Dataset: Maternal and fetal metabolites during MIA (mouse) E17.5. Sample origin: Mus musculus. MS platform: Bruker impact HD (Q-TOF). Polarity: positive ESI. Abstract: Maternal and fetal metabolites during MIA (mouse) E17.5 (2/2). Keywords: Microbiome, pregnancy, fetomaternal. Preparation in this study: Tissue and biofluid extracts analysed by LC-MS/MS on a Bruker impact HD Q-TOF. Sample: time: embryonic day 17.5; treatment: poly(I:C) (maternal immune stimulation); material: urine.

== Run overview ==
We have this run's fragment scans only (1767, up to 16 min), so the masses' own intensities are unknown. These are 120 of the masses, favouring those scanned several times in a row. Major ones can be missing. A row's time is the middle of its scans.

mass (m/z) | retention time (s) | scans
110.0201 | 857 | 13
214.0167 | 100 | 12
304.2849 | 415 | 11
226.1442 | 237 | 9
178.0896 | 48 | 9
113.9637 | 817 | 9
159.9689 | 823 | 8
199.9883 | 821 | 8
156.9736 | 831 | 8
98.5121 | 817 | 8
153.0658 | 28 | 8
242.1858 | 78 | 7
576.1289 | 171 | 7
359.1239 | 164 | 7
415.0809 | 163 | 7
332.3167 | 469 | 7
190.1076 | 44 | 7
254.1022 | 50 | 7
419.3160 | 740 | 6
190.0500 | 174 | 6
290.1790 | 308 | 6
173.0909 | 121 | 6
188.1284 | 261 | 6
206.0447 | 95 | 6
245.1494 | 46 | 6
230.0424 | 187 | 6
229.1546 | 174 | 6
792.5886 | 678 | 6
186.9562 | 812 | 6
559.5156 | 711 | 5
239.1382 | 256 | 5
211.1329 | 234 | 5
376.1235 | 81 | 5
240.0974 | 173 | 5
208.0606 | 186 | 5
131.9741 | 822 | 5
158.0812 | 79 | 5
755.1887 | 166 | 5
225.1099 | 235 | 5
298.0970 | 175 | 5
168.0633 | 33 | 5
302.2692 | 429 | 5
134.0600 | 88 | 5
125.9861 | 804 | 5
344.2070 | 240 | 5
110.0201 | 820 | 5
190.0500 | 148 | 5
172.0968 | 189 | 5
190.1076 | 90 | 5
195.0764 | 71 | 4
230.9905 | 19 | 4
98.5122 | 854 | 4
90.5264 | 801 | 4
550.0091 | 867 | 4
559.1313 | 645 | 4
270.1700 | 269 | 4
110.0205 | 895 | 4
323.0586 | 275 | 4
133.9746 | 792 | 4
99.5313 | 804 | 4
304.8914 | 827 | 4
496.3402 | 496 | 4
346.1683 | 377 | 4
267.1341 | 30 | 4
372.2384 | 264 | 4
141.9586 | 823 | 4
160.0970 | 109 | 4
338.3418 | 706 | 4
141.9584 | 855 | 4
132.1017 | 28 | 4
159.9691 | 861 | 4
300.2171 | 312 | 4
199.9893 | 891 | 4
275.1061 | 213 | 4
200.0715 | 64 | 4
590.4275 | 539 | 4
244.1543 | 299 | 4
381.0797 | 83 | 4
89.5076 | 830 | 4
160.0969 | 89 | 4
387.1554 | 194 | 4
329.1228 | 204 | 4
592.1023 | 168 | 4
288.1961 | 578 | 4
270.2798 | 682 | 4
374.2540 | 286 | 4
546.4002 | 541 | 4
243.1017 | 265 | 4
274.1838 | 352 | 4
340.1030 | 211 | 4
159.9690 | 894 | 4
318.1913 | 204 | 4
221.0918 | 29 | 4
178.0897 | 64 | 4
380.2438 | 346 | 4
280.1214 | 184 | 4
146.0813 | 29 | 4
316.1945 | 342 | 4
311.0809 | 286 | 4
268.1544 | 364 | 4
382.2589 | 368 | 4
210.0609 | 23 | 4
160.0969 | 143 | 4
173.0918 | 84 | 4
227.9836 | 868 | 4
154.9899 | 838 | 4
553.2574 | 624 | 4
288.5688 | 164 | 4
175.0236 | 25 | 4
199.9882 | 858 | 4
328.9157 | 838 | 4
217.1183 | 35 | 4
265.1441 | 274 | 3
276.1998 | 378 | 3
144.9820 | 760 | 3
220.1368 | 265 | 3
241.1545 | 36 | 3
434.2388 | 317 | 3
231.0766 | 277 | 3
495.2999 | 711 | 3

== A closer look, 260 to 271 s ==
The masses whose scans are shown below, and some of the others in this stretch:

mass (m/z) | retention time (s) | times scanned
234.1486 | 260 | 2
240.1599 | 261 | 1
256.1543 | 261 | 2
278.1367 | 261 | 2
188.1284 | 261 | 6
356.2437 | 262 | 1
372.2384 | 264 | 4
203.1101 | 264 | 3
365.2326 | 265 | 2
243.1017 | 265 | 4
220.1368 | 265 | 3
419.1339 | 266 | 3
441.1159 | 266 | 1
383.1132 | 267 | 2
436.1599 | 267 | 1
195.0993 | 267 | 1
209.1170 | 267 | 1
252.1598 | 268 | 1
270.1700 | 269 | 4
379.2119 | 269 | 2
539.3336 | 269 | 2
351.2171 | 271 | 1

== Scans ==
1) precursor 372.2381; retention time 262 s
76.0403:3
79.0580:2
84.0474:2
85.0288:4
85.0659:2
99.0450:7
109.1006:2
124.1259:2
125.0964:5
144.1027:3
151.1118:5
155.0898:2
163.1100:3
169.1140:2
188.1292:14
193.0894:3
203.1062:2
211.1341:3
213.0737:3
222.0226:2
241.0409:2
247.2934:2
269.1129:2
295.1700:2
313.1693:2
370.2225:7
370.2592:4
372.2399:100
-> Ion formula probably C19H34NO6+.
Peak formulas, by exact mass: 76.0403: C2H6NO2+; 85.0288: C4H5O2+; 85.0659: C5H9O+; 99.0450: C5H7O2+; 109.1006: C8H13+; 125.0964: C8H13O+; 144.1027: C7H14NO2+; 151.1118: C10H15O+; 188.1292: C9H18NO3+; 203.1062: C13H15O2+; 211.1341: C12H19O3+; 372.2399: precursor

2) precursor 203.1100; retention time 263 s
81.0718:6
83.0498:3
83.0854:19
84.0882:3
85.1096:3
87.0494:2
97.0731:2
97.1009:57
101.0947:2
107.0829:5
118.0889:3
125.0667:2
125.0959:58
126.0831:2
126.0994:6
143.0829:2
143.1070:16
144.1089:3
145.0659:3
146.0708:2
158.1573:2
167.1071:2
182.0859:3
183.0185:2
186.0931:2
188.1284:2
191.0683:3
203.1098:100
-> Ion formula probably C10H19O2S+.
Peak formulas, by exact mass: 83.0498: C5H7O+; 83.0854: C6H11+; 97.1009: C7H13+; 125.0959: C8H13O+ (C2H6OS lost); 143.1070: C8H15O2+ (C2H4S lost); 167.1071: C10H15O2+; 203.1098: precursor

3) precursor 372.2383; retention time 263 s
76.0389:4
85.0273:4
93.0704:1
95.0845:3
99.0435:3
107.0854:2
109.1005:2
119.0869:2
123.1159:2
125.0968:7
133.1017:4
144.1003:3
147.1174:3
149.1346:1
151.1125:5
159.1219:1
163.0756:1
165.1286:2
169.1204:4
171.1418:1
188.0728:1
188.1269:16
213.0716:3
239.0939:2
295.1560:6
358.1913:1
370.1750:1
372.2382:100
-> Ion formula probably C16H38NO6S+. This spectrum alone may not be enough to confirm it.
Peak formulas, by exact mass: 85.0273: C4H5O2+; 93.0704: C7H9+; 95.0845: C7H11+; 99.0435: C5H7O2+; 107.0854: C8H11+; 109.1005: C8H13+; 119.0869: C9H11+; 123.1159: C9H15+; 125.0968: C8H13O+; 133.1017: C10H13+; 147.1174: C11H15+; 151.1125: C10H15O+; 163.0756: C10H11O2+; 165.1286: C11H17O+; 188.0728: C8H14NO2S+; 188.1269: C9H18NO3+; 295.1560: C13H27O5S+; 372.2382: precursor

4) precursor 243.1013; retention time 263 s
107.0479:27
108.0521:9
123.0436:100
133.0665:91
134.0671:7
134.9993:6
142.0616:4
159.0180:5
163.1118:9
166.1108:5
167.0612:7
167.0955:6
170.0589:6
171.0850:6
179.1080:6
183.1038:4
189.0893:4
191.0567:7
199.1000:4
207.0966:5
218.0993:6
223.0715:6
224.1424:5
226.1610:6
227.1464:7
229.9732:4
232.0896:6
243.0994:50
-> Composition C15H15O3+; not identified further. Possibly formed in the source.
Peak formulas, by exact mass: 107.0479: C7H7O+; 123.0436: C7H7O2+; 243.0994: precursor

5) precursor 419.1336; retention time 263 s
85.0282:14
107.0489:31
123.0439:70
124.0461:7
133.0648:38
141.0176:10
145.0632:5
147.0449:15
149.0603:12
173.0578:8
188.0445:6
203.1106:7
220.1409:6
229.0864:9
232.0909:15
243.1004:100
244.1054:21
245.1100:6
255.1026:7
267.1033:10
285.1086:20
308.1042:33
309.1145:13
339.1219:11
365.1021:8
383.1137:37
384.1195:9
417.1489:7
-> C21H23O9+; most likely C21H22O9 as [M+H]+. No structure assigned.
Structure candidates for C21H22O9 [M+H]+, most likely first: Equol 7-O-glucuronide, O=C(O)C1OC(Oc2ccc3c(c2)OCC(c2ccc(O)cc2)C3)C(O)C(O)C1O, p=0.18; Equol 4'-O-glucuronide, O=C(O)C1OC(Oc2ccc(C3COc4cc(O)ccc4C3)cc2)C(O)C(O)C1O, p=0.03; not listed, p=0.79
Peak formulas, by exact mass: 85.0282: C4H5O2+; 107.0489: C7H7O+; 123.0439: C7H7O2+; 133.0648: C9H9O+; 141.0176: C6H5O4+; 147.0449: C9H7O2+; 149.0603: C9H9O2+; 229.0864: C14H13O3+; 243.1004: C15H15O3+; 255.1026: C16H15O3+; 267.1033: C17H15O3+; 309.1145: C19H17O4+; 339.1219: C20H19O5+ (CH4O4 lost); 365.1021: C21H17O6+ (3 H2O lost); 383.1137: C21H19O7+ (2 H2O lost)

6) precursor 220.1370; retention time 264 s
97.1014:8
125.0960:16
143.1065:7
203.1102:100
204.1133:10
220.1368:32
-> Ion formula probably C10H22NO2S+. This scan alone may not settle the call.
Peak formulas, by exact mass: 97.1014: C7H13+; 125.0960: C8H13O+; 143.1065: C8H15O2+ (C2H7NS lost); 203.1102: C10H19O2S+ (NH3 lost); 220.1368: precursor

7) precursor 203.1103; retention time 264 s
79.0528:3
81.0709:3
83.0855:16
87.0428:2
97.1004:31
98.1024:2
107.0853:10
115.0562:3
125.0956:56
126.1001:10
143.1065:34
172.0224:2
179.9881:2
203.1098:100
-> Ion formula probably C10H19O2S+.
Peak formulas, by exact mass: 81.0709: C6H9+; 83.0855: C6H11+; 87.0428: C4H7O2+; 97.1004: C7H13+; 107.0853: C8H11+; 115.0562: C6H11S+ (C4H8O2 lost); 125.0956: C8H13O+ (C2H6OS lost); 143.1065: C8H15O2+ (C2H4S lost); 203.1098: precursor

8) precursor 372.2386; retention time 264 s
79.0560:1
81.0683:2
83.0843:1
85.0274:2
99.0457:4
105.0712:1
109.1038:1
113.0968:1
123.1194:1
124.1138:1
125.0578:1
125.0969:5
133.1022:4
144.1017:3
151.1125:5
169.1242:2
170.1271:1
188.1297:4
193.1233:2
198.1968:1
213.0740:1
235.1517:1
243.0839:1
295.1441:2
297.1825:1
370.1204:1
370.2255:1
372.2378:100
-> Fragments are those of a acylcarnitine. Mass fits CAR 12:2;O2, C19H33NO6, as [M+H]+.
Peak formulas, by exact mass: 83.0843: C6H11+; 85.0274: C4H5O2+; 105.0712: C8H9+; 113.0968: C7H13O+; 125.0969: C8H13O+; 133.1022: C10H13+; 144.1017: C7H14NO2+; 151.1125: C10H15O+; 188.1297: C9H18NO3+; 193.1233: C12H17O2+; 213.0740: C10H13O5+; 372.2378: precursor

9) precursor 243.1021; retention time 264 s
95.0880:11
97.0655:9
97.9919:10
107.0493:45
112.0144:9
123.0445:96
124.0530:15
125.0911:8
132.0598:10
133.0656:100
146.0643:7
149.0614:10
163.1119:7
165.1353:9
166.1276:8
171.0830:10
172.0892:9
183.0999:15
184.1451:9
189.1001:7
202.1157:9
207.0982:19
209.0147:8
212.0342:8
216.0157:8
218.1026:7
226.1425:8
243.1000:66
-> Composition C15H15O3+; not identified further. Possibly formed in the source.
Peak formulas, by exact mass: 97.0655: C6H9O+; 107.0493: C7H7O+; 123.0445: C7H7O2+; 133.0656: C9H9O+; 243.1000: precursor

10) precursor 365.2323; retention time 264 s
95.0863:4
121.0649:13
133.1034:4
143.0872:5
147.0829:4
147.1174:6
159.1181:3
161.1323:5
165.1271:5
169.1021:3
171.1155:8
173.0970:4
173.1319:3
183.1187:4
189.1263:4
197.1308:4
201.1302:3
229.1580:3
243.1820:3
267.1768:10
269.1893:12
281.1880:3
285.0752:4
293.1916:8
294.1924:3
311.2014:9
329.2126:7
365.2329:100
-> C21H33O5+; most likely C21H32O5 as [M+H]+. No structure assigned. Likely class: Steroids and steroid derivatives.
Structure candidates for C21H32O5 [M+H]+, most likely first: 20alpha-Dihydrocortisol, CC12CCC(=O)C=C1CCC1C2C(O)CC2(C)C1CCC2(O)C(O)CO, p=0.49; CC12C(=CC(=O)CC1O)CCC1C2CCC2(C)C1CCC2(O)C(O)CO, p=0.09; not listed, p=0.42
Peak formulas, by exact mass: 95.0863: C7H11+; 121.0649: C8H9O+; 147.1174: C11H15+; 159.1181: C12H15+; 161.1323: C12H17+; 165.1271: C11H17O+; 169.1021: C13H13+; 171.1155: C13H15+; 173.0970: C12H13O+; 173.1319: C13H17+; 189.1263: C13H17O+; 229.1580: C16H21O+; 269.1893: C19H25O+; 281.1880: C20H25O+; 293.1916: C21H25O+; 311.2014: C21H27O2+ (3 H2O lost); 329.2126: C21H29O3+ (2 H2O lost); 365.2329: precursor

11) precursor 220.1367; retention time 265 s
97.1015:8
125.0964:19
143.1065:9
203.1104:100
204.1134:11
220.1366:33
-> Ion formula probably C10H22NO2S+. This scan alone may not settle the call.
Peak formulas, by exact mass: 97.1015: C7H13+; 125.0964: C8H13O+; 143.1065: C8H15O2+ (C2H7NS lost); 203.1104: C10H19O2S+ (NH3 lost); 220.1366: precursor

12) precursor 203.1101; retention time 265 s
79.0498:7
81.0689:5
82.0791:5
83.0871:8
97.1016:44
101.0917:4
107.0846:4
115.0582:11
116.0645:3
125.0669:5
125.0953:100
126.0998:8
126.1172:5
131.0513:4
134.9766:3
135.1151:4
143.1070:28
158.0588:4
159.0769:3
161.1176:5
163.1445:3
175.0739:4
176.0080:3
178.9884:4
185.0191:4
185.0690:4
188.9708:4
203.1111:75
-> Ion formula probably C10H19O2S+.
Peak formulas, by exact mass: 81.0689: C6H9+; 97.1016: C7H13+; 107.0846: C8H11+; 115.0582: C6H11S+ (C4H8O2 lost); 125.0953: C8H13O+ (C2H6OS lost); 143.1070: C8H15O2+ (C2H4S lost); 203.1111: precursor

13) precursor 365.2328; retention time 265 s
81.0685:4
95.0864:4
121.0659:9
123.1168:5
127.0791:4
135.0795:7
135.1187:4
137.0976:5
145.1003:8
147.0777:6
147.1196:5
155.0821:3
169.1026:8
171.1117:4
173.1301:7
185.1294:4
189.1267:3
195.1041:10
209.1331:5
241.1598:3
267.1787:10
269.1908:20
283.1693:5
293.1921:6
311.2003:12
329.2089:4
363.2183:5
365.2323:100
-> Ion formula probably C21H33O5+.

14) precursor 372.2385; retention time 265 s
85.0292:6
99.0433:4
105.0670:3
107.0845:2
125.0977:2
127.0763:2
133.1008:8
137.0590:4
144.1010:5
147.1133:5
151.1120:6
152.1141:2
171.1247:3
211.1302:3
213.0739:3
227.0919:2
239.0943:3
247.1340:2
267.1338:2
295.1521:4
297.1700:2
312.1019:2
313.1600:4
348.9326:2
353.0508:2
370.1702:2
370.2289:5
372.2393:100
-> CAR 12:2;O2, C19H33NO6, [M+H]+; acylcarnitine by its class-specific fragments. Only the carbons, unsaturation and extra oxygens of the chain are known.
Peak formulas, by exact mass: 85.0292: C4H5O2+; 99.0433: C5H7O2+; 107.0845: C8H11+; 127.0763: C7H11O2+; 133.1008: C10H13+; 137.0590: C8H9O2+; 144.1010: C7H14NO2+; 151.1120: C10H15O+; 227.0919: C11H15O5+; 295.1521: C16H23O5+; 297.1700: C16H25O5+ (C3H9NO lost); 372.2393: precursor

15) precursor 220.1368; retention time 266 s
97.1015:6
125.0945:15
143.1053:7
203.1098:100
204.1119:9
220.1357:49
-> Ion formula probably C10H22NO2S+. This scan alone may not settle the call.
Peak formulas, by exact mass: 97.1015: C7H13+; 143.1053: C8H15O2+ (C2H7NS lost); 203.1098: C10H19O2S+ (NH3 lost); 220.1357: precursor

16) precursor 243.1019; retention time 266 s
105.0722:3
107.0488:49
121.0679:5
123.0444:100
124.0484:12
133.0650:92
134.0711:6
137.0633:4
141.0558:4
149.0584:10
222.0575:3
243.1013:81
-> [M+H]+ of Equol (C15H14O3); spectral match. c1c(O)ccc2c1OCC(c1ccc(O)cc1)C2 No standard was run, so an isomer is possible. Belongs to Phenylpropanoids and polyketides / Isoflavonoids.
Peak formulas, by exact mass: 107.0488: C7H7O+ hydroxybenzyl; 123.0444: C7H7O2+; 133.0650: C9H9O+; 149.0584: C9H9O2+ (*C1COc2cc(O)ccc2C1); 243.1013: precursor

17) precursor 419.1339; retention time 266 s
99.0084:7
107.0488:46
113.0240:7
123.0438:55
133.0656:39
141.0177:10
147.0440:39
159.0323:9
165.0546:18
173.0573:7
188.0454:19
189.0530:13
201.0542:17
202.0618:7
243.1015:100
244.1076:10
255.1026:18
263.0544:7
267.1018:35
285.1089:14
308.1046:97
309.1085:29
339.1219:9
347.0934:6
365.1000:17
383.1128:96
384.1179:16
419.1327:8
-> C21H23O9+; most likely C21H22O9 as [M+H]+. No structure assigned.
Structure candidates for C21H22O9 [M+H]+, most likely first: Equol 7-O-glucuronide, O=C(O)C1OC(Oc2ccc3c(c2)OCC(c2ccc(O)cc2)C3)C(O)C(O)C1O, p=0.18; Equol 4'-O-glucuronide, O=C(O)C1OC(Oc2ccc(C3COc4cc(O)ccc4C3)cc2)C(O)C(O)C1O, p=0.03; not listed, p=0.79
Peak formulas, by exact mass: 99.0084: C4H3O3+; 107.0488: C7H7O+; 113.0240: C5H5O3+; 123.0438: C7H7O2+; 133.0656: C9H9O+; 141.0177: C6H5O4+; 147.0440: C9H7O2+; 165.0546: C9H9O3+; 189.0530: C11H9O3+; 201.0542: C12H9O3+; 243.1015: C15H15O3+; 255.1026: C16H15O3+; 263.0544: C13H11O6+; 267.1018: C17H15O3+; 339.1219: C20H19O5+ (CH4O4 lost); 347.0934: C21H15O5+; 365.1000: C21H17O6+ (3 H2O lost); 383.1128: C21H19O7+ (2 H2O lost); 419.1327: precursor

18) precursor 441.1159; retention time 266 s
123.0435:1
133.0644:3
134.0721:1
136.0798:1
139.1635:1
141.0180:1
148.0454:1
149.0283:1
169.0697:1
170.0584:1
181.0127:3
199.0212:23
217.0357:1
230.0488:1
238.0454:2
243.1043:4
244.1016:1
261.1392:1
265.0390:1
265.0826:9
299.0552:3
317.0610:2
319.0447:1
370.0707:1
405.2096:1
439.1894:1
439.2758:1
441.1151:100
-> Elutes with scan 5, and together they fit one molecule, C21H22O9, as [M+H]+ there and [M+Na]+ here. That would make the ion C21H22NaO9+.
Peak formulas, by exact mass: 123.0435: C7H7O2+; 133.0644: C9H9O+; 141.0180: C6H5O4+; 169.0697: C5H13O6+; 181.0127: C8H5O5+; 199.0212: C6H8NaO6+; 217.0357: C8H9O7+; 265.0826: C15H14NaO3+; 299.0552: C16H11O6+; 317.0610: C14H14NaO7+; 441.1151: precursor

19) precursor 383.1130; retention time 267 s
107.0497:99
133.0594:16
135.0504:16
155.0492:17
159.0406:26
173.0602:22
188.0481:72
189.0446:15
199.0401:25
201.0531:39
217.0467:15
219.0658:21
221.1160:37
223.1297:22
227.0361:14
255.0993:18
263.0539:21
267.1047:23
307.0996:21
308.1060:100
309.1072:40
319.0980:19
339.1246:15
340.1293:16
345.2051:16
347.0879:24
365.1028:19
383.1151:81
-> Comes out with scan 5, and together they fit one molecule, C21H22O9, as [M+H]+ there and [M+H-2H2O]+ here. The ion is then C21H19O7+.
Peak formulas, by exact mass: 107.0497: C7H7O+; 155.0492: C11H7O+; 173.0602: C11H9O2+; 199.0401: C12H7O3+; 201.0531: C12H9O3+; 219.0658: C12H11O4+; 263.0539: C13H11O6+; 319.0980: C20H15O4+ (CH2O2 + H2O lost); 339.1246: C20H19O5+ (CO2 lost); 365.1028: C21H17O6+ (H2O lost); 383.1151: precursor

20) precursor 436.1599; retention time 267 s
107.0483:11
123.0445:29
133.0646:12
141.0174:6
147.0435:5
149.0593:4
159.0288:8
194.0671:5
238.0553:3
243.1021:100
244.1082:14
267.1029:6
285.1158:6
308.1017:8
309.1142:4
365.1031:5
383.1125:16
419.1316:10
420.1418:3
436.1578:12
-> Appears at about the same time as scan 5, and together they fit one molecule, C21H22O9, as [M+H]+ there and [M+NH4]+ here. That would make the ion C21H26NO9+.
Structure candidates for C21H22O9 [M+NH4]+, most likely first: Equol 7-O-glucuronide, O=C(O)C1OC(Oc2ccc3c(c2)OCC(c2ccc(O)cc2)C3)C(O)C(O)C1O, p=0.26; Equol 4'-O-glucuronide, O=C(O)C1OC(Oc2ccc(C3COc4cc(O)ccc4C3)cc2)C(O)C(O)C1O, p=0.09; not listed, p=0.65
Peak formulas, by exact mass: 107.0483: C7H7O+; 123.0445: C7H7O2+; 133.0646: C9H9O+; 141.0174: C6H5O4+; 147.0435: C9H7O2+; 159.0288: C6H7O5+; 194.0671: C6H12NO6+; 243.1021: C15H15O3+; 267.1029: C17H15O3+; 309.1142: C19H17O4+; 365.1031: C21H17O6+; 383.1125: C21H19O7+ (2 H2O + NH3 lost); 419.1316: C21H23O9+ (NH3 lost); 436.1578: precursor

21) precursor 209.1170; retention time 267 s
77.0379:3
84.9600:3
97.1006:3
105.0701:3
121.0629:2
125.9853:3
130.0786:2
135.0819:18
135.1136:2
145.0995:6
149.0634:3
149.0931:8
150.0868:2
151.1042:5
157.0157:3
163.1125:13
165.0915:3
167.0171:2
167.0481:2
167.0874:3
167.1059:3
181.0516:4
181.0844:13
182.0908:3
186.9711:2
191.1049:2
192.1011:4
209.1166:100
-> C12H17O3+; most likely C12H16O3 as [M+H]+. No structure assigned.

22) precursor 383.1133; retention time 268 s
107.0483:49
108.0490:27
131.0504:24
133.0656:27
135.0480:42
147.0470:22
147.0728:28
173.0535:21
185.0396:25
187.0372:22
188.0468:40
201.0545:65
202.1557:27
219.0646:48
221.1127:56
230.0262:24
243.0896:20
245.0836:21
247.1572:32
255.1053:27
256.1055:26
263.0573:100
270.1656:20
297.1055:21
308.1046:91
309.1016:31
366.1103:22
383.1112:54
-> Elutes with scan 5, and the two masses fit one molecule, C21H22O9, as [M+H]+ there and [M+H-2H2O]+ here. So this ion is probably C21H19O7+.

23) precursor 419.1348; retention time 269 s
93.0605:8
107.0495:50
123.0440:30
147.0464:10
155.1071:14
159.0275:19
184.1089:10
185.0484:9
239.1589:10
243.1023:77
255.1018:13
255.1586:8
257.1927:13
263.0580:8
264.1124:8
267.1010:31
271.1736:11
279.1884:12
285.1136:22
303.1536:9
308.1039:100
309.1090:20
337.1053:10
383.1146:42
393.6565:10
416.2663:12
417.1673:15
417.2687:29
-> Ion formula probably C21H23O9+.
Structure candidates for C21H22O9 [M+H]+, most likely first: Equol 7-O-glucuronide, O=C(O)C1OC(Oc2ccc3c(c2)OCC(c2ccc(O)cc2)C3)C(O)C(O)C1O, p=0.09; O=C(C=Cc1ccc(O)cc1)OC1OC(Oc2ccccc2CO)C(O)C(O)C1O, p=0.06; Equol 4'-O-glucuronide, O=C(O)C1OC(Oc2ccc(C3COc4cc(O)ccc4C3)cc2)C(O)C(O)C1O, p=0.04; not listed, p=0.81
Peak formulas, by exact mass: 107.0495: C7H7O+; 123.0440: C7H7O2+; 155.1071: C9H15O2+; 159.0275: C6H7O5+; 243.1023: C15H15O3+; 255.1018: C16H15O3+; 267.1010: C17H15O3+; 285.1136: C17H17O4+; 337.1053: C20H17O5+; 383.1146: C21H19O7+ (2 H2O lost)

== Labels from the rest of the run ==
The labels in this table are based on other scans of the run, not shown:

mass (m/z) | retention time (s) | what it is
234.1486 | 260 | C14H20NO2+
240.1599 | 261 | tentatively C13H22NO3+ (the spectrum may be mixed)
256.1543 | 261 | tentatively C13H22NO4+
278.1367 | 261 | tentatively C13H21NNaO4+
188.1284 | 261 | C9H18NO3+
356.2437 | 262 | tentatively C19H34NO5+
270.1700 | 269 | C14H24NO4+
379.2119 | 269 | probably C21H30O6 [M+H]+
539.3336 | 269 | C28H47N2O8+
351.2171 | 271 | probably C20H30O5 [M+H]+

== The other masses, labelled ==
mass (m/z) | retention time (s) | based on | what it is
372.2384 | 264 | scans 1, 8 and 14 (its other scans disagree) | CAR 12:2;O2, C19H33NO6 [M+H]+
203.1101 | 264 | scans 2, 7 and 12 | tentatively C10H19O2S+
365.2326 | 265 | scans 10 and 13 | probably C21H32O5 [M+H]+
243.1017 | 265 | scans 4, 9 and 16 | putatively Equol, C15H14O3 [M+H]+
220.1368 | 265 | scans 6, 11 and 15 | tentatively C10H22NO2S+
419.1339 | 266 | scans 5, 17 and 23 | probably C21H22O9 [M+H]+
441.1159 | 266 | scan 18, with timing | probably [M+Na]+ of the molecule that gives 419.1339 (C21H22O9)
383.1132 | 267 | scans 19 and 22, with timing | probably [M+H-2H2O]+ of the molecule that gives 419.1339 (C21H22O9)
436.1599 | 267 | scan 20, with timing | probably [M+NH4]+ of the molecule that gives 419.1339 (C21H22O9)
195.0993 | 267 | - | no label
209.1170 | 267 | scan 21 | probably C12H16O3 [M+H]+
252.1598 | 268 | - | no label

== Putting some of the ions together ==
- At 266 s, 4 masses probably come from one molecule, C21H22O9: 419.1339 [M+H]+, 441.1159 [M+Na]+, 436.1599 [M+NH4]+ and 383.1132 [M+H-2H2O]+.